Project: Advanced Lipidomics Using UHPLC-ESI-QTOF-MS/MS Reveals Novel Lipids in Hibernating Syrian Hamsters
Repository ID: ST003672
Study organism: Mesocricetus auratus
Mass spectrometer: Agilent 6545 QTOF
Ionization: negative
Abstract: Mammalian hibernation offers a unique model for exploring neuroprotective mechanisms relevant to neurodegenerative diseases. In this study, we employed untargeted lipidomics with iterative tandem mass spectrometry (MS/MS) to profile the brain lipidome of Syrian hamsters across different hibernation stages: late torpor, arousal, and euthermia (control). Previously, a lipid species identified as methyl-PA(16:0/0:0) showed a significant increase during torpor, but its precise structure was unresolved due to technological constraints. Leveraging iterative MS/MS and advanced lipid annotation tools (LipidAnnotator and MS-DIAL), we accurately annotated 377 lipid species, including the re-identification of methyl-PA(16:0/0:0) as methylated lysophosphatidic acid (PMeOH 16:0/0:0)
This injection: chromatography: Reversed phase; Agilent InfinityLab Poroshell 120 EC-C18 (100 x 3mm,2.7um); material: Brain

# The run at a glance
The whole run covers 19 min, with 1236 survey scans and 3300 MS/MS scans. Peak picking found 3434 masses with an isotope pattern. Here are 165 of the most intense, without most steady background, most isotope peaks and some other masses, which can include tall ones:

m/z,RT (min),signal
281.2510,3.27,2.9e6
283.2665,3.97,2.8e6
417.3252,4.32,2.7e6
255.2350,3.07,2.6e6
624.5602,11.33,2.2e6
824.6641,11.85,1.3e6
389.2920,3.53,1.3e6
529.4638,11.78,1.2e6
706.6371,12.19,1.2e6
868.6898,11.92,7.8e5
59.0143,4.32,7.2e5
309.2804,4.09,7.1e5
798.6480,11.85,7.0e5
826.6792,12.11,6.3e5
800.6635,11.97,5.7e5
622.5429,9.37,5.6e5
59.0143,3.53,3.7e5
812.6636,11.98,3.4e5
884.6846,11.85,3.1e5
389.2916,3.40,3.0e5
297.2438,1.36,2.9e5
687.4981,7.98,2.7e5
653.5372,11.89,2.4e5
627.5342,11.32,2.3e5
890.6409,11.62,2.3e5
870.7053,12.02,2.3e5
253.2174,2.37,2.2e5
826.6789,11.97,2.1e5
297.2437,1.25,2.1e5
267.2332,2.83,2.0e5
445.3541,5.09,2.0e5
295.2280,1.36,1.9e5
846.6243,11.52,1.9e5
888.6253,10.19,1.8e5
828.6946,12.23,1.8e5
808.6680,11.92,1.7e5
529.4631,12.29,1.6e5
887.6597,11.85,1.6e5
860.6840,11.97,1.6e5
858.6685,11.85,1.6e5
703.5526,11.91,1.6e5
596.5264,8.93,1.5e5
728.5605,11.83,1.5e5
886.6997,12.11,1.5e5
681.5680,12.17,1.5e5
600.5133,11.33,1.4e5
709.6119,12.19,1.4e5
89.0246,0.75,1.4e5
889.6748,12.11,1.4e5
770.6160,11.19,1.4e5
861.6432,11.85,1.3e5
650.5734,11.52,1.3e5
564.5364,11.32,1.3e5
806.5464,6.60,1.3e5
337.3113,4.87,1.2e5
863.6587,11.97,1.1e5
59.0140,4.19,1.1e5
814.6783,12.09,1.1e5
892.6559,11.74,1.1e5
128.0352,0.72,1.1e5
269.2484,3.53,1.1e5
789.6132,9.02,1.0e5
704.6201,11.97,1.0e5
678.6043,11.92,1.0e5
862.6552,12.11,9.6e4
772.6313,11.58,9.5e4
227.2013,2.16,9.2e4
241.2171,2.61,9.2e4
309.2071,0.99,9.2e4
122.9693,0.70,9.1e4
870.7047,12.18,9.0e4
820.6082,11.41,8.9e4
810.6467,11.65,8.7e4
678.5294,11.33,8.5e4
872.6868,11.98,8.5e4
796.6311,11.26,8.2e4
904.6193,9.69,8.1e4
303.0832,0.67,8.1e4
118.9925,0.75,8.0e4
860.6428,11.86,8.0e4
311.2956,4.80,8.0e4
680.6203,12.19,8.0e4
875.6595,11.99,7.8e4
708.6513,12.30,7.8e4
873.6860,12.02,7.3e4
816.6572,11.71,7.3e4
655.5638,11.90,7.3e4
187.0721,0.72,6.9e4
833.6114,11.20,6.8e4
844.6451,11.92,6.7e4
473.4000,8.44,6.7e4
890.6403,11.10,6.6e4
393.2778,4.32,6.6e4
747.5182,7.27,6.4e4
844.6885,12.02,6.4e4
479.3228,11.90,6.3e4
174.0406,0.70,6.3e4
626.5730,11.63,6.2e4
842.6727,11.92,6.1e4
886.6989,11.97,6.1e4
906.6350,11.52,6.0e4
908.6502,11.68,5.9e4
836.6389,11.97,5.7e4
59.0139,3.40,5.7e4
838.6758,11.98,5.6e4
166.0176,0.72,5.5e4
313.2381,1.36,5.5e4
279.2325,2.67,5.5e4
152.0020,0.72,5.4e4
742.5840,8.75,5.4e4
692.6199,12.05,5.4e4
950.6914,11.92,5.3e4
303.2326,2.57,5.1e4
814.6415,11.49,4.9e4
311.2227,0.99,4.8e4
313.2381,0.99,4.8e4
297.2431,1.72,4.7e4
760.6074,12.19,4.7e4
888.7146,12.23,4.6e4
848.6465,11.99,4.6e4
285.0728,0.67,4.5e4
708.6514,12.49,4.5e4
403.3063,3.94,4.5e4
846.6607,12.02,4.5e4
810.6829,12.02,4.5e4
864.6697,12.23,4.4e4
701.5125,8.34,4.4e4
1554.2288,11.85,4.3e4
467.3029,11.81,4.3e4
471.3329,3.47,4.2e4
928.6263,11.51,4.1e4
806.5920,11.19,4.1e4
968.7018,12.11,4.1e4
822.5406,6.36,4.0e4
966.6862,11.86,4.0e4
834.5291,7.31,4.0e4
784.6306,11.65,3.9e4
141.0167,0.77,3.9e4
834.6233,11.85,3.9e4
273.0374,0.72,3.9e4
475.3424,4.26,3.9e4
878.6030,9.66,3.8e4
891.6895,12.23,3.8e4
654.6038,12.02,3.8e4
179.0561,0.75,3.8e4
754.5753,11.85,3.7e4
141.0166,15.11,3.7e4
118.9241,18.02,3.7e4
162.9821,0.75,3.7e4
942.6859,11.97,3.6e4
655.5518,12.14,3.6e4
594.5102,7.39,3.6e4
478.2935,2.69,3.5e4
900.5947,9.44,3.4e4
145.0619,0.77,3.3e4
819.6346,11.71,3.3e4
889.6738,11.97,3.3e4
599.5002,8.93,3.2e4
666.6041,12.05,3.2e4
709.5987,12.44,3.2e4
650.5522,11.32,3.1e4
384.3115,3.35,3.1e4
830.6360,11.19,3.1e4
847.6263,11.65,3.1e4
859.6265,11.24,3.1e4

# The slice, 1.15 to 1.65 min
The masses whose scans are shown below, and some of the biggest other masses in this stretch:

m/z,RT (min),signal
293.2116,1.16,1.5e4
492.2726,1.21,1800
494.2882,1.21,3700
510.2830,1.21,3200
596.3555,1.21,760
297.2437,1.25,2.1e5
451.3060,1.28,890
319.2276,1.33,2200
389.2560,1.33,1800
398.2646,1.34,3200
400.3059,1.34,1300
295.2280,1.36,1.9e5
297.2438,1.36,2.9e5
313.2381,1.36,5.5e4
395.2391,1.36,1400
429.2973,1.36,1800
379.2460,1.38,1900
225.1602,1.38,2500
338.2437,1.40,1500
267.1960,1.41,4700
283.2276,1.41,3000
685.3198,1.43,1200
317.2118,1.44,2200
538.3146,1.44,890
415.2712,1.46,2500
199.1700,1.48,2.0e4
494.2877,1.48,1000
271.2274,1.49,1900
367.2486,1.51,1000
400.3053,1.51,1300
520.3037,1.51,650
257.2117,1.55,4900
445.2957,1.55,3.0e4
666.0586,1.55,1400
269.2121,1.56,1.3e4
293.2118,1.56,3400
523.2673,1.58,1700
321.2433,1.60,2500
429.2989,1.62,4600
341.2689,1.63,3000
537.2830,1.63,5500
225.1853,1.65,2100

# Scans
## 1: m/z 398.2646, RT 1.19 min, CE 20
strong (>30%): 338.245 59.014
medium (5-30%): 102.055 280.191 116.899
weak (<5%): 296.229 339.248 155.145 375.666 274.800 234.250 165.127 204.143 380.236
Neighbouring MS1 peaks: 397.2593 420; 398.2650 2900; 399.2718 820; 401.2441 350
Best ion formula, uncertain: C20H36N3O5-.
Peak assignments:
59.014 C2H3O2-
102.055 C4H8NO2-
280.191 C16H26NO3-
338.245 C18H32N3O3-

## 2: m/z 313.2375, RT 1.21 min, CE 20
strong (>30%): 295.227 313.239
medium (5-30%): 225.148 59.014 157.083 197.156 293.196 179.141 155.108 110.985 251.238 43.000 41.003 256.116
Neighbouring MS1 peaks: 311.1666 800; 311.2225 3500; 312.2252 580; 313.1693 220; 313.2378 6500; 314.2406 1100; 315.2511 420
Composition C18H33O4-; not identified further.
Peak assignments:
41.003 C2HO-
59.014 C2H3O2-
155.108 C9H15O2-
225.148 C13H21O3-
251.238 C17H31O-
295.227 C18H31O3-
313.239 C18H33O4- precursor

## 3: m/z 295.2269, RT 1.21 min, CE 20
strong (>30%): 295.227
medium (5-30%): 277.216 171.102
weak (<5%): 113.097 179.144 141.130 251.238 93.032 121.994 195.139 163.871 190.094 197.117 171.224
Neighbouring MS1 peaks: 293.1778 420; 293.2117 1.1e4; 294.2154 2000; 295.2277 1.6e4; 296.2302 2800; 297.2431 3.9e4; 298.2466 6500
Composition C18H31O3-; not identified further. Class: Fatty Acyls.
Peak assignments:
113.097 C7H13O-
171.102 C9H15O3-
179.144 C12H19O-
195.139 C12H19O2-
197.117 C11H17O3-
251.238 C17H31O-
277.216 C18H29O2-
295.227 C18H31O3- precursor

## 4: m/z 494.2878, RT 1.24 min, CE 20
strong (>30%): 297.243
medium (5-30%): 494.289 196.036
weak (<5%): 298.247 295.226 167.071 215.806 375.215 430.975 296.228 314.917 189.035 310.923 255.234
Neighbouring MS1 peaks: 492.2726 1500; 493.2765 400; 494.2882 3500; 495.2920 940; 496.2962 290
Likely formula C23H46NO8P ([M-H]-, ion C23H45NO8P-). Class: Glycerophospholipids.
Peak assignments:
297.243 C18H33O3-
494.289 C23H45NO8P- precursor

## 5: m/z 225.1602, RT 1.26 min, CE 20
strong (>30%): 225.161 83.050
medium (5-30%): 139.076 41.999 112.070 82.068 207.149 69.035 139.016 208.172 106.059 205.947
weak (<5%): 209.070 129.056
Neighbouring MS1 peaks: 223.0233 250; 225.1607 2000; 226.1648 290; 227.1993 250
Best ion formula, uncertain: C12H21N2O2-.

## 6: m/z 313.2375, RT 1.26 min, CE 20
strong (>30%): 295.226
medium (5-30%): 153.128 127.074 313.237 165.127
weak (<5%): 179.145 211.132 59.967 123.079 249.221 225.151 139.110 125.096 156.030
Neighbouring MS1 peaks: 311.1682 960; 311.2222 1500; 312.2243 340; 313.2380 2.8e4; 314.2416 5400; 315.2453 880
Composition C18H33O4-; not identified further. Class: Fatty Acyls.
Peak assignments:
153.128 C10H17O-
211.132 C12H19O3-
295.226 C18H31O3-
313.237 C18H33O4- precursor

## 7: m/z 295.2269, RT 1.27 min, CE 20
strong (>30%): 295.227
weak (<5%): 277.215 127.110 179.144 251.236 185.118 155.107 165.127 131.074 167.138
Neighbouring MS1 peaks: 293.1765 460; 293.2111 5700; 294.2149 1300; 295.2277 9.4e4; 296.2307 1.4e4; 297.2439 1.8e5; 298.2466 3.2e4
Best ion formula, uncertain: C18H31O3-.

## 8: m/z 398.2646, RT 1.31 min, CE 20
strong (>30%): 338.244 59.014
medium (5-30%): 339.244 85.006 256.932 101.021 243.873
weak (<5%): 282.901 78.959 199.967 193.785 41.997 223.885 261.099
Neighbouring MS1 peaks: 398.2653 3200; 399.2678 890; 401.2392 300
Losses from the precursor: C2H4O2 to 338.244. Low-mass fragments fit 59.014 C2H3O2-. Ranked ion formulas (unconfirmed): C20H36N3O5- 0.17. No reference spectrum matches.

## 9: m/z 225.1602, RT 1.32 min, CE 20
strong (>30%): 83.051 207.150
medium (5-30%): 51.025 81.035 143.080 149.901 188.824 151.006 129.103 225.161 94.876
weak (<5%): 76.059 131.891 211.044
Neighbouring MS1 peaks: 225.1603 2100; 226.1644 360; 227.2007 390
Best ion formula, uncertain: C12H21N2O2-. A better scan would help confirm this.
Peak assignments:
81.035 C5H5O-
83.051 C5H7O-
129.103 C6H13N2O-
207.150 C12H19N2O-
225.161 C12H21N2O2- precursor
Chance of each structure for C12H22N2O2 [M-H]-:
1,8-diazacyclotetradeca-7,14-diene-7,14-diol, OC1=NCCCCCC(O)=NCCCCC1: 0.10
other: 0.90

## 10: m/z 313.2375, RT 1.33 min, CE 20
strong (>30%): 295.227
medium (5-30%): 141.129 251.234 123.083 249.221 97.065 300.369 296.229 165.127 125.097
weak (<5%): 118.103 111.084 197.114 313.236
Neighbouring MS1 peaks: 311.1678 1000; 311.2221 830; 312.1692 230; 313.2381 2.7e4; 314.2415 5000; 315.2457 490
Composition C18H33O4-; not identified further. Class: Fatty Acyls.
Peak assignments:
125.097 C8H13O-
165.127 C11H17O-
249.221 C17H29O-
295.227 C18H31O3-
313.236 C18H33O4- precursor

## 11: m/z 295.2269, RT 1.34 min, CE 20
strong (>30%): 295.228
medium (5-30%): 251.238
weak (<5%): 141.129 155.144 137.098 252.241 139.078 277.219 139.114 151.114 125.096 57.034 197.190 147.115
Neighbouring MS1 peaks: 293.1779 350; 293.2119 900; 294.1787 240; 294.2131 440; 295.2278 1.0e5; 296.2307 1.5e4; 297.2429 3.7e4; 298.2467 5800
Composition C18H31O3-; not identified further. A better scan would help confirm this.
Peak assignments:
57.034 C3H5O-
137.098 C9H13O-
155.144 C10H19O-
197.190 C13H25O-
251.238 C17H31O-
295.228 C18H31O3- precursor

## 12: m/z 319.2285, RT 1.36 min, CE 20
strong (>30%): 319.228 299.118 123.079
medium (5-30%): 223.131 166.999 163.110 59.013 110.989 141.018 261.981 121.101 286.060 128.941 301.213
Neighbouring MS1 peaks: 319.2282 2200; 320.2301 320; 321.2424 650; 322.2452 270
Low-mass fragments fit 59.013 C2H3O2-. No confident formula. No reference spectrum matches.

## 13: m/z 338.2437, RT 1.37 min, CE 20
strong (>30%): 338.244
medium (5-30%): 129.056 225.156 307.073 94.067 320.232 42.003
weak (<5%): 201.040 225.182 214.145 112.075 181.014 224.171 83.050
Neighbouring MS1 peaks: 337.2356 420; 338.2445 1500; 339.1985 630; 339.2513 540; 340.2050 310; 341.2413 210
Best ion formula, uncertain: C18H32N3O3-.

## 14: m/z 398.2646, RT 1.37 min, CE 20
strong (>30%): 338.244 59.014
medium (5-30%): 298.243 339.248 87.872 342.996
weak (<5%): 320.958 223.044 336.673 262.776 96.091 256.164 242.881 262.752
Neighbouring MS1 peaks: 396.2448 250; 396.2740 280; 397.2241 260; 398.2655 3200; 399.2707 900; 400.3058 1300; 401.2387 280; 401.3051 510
Losses from the precursor: C2H4O2 to 338.244. Low-mass fragments fit 59.014 C2H3O2-. Ranked ion formulas (unconfirmed): C20H36N3O5- 0.18. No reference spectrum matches.

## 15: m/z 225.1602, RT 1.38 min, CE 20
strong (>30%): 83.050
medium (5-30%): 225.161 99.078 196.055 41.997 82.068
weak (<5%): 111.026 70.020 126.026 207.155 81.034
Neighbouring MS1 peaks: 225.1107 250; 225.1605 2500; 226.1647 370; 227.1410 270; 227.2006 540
Best ion formula, uncertain: C12H21N2O2-. A better scan would help confirm this.
Peak assignments:
83.050 C5H7O-
225.161 C12H21N2O2- precursor

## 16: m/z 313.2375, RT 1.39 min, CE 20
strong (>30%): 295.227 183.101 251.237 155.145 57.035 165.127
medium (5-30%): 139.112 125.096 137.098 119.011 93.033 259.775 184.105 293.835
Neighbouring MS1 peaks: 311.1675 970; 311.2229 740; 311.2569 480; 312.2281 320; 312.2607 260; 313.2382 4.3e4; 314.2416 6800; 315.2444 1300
Composition C18H33O4-; not identified further.
Peak assignments:
57.035 C3H5O-
139.112 C9H15O-
165.127 C11H17O-
251.237 C17H31O-
295.227 C18H31O3-

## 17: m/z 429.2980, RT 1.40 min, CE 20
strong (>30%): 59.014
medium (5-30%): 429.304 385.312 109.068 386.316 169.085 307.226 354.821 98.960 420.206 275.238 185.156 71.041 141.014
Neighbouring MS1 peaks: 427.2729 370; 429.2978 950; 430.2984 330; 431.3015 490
Low-mass fragments fit 59.014 C2H3O2-. No confident formula. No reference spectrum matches.

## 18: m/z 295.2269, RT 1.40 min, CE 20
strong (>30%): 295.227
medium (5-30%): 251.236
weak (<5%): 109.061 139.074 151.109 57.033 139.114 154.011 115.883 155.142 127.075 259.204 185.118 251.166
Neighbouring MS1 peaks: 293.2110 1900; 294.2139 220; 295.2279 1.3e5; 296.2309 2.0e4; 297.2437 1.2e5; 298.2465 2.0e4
Best ion formula, uncertain: C18H31O3-.

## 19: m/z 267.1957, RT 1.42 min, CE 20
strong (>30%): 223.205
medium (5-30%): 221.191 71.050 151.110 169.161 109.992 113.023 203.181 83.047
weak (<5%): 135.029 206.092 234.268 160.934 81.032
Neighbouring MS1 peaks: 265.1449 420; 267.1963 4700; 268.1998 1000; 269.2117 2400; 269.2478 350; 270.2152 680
Best ion formula, uncertain: C16H27O3-. A better scan would help confirm this.
Peak assignments:
71.050 C4H7O-
221.191 C15H25O-
223.205 C15H27O-

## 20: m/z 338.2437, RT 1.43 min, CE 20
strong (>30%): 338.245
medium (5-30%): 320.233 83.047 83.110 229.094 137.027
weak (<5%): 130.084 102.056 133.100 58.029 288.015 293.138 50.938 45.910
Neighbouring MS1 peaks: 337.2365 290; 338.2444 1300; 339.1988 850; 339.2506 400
Losses from the precursor: H2O to 320.233. Low-mass fragments fit 102.056 C4H8NO2-. No confident formula. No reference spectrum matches.

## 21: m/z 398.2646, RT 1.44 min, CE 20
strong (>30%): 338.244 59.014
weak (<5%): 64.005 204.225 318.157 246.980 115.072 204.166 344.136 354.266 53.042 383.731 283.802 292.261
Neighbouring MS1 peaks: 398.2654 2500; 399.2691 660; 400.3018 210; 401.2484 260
Best ion formula, uncertain: C20H36N3O5-. A better scan would help confirm this.
Peak assignments:
59.014 C2H3O2-
338.244 C18H32N3O3-

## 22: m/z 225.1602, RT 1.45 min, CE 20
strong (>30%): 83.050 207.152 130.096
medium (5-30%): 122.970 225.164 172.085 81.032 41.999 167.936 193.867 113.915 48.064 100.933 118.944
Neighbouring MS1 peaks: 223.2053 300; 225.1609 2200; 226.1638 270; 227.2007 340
Best ion formula, uncertain: C12H21N2O2-.

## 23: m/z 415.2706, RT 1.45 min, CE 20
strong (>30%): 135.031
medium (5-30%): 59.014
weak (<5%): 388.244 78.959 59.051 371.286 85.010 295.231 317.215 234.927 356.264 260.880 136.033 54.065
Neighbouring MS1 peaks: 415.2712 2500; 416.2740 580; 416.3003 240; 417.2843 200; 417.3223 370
Low-mass fragments fit 59.014 C2H3O2-. Ranked ion formulas (unconfirmed): C23H35N4O3- 0.33. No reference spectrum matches.

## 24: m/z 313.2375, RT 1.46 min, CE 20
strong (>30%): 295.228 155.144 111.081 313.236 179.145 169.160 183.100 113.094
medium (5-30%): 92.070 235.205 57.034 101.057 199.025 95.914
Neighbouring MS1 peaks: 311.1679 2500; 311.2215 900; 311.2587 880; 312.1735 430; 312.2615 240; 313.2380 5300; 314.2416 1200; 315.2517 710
Composition C18H33O4-; not identified further.
Peak assignments:
57.034 C3H5O-
111.081 C7H11O-
155.144 C10H19O-
169.160 C11H21O-
295.228 C18H31O3-
313.236 C18H33O4- precursor

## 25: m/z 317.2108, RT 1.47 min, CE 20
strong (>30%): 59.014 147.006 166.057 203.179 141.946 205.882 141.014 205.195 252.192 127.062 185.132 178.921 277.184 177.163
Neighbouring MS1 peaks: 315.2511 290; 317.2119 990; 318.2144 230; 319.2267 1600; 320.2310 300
Best ion formula, uncertain: C18H30NaO3-. This ion alone may not settle the call. Some main peaks are unassigned, so the spectrum may be mixed.

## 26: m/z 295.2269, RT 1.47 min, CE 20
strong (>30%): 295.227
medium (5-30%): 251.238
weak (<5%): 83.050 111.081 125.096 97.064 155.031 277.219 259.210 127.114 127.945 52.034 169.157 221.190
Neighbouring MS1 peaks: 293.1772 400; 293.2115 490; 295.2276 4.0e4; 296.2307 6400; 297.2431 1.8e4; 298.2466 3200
Composition C18H31O3-; not identified further.

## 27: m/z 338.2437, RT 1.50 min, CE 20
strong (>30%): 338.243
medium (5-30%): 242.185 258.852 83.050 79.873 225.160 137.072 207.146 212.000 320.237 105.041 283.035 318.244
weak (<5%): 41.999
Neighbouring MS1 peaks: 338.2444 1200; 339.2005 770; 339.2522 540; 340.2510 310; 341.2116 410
Best ion formula, uncertain: C18H32N3O3-.

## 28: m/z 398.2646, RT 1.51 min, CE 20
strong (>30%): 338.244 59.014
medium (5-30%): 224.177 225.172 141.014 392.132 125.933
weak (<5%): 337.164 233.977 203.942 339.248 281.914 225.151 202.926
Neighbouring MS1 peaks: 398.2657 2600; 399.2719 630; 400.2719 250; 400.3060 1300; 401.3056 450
Losses from the precursor: C2H4O2 to 338.244. Low-mass fragments fit 59.014 C2H3O2-. Ranked ion formulas (unconfirmed): C20H36N3O5- 0.38. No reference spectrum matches.

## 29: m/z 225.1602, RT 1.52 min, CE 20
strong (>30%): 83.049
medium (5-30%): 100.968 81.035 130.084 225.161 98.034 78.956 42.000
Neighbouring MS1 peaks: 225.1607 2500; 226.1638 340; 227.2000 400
Best ion formula, uncertain: C12H21N2O2-. A better scan would help confirm this.

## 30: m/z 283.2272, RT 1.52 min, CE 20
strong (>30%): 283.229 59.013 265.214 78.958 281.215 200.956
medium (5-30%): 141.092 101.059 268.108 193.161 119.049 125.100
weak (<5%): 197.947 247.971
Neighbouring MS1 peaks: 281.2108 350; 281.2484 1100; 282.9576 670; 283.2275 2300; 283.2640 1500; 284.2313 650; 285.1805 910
Best ion formula, uncertain: C17H31O3-.

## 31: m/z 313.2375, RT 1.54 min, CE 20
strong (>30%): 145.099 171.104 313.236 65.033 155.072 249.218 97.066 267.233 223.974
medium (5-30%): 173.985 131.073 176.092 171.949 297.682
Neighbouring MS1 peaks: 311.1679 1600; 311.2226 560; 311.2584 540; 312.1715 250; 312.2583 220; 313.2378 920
Best ion formula, uncertain: C18H33O4-. Some main peaks are unassigned, so the spectrum may be mixed.

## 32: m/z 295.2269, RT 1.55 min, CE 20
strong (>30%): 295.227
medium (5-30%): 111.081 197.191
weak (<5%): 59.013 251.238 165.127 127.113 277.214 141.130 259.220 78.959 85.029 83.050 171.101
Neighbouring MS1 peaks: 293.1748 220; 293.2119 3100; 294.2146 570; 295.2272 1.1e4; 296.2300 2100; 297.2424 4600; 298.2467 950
Composition C18H31O3-; not identified further.
Peak assignments:
59.013 C2H3O2-
83.050 C5H7O-
85.029 C4H5O2-
111.081 C7H11O-
127.113 C8H15O-
197.191 C13H25O-
251.238 C17H31O-
295.227 C18H31O3- precursor

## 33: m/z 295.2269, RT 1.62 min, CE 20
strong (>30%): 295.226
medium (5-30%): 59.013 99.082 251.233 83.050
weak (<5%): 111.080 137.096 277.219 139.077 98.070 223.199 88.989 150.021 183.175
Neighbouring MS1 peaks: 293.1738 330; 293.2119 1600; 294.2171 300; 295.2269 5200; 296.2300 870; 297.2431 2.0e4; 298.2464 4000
Composition C18H31O3-; not identified further.

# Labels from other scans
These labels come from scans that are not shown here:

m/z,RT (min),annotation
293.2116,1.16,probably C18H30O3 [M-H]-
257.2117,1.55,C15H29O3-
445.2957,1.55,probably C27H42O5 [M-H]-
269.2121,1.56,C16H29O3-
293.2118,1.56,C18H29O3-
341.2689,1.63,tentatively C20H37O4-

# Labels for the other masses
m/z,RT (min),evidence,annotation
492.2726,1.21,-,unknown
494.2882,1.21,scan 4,probably C23H46NO8P [M-H]-
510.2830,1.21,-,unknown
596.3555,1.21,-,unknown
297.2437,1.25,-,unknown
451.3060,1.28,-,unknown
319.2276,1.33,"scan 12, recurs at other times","unknown (perhaps background, or a peak's tail)"
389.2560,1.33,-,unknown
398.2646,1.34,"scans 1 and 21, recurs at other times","tentatively C20H36N3O5- (perhaps background, or a peak's tail)"
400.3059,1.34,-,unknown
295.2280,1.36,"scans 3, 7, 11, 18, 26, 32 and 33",C18H31O3-
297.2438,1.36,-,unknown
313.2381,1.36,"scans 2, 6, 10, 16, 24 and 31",C18H33O4-
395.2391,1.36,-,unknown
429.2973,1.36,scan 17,unknown
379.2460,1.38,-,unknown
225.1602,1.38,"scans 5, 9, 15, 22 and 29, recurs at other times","tentatively C12H21N2O2- (perhaps background, or a peak's tail)"
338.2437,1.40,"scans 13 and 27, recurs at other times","tentatively C18H32N3O3- (perhaps background, or a peak's tail)"
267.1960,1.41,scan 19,tentatively C16H27O3-
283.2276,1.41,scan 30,tentatively C17H31O3-
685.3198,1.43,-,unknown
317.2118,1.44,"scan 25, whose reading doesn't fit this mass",unknown
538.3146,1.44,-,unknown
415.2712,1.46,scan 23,unknown
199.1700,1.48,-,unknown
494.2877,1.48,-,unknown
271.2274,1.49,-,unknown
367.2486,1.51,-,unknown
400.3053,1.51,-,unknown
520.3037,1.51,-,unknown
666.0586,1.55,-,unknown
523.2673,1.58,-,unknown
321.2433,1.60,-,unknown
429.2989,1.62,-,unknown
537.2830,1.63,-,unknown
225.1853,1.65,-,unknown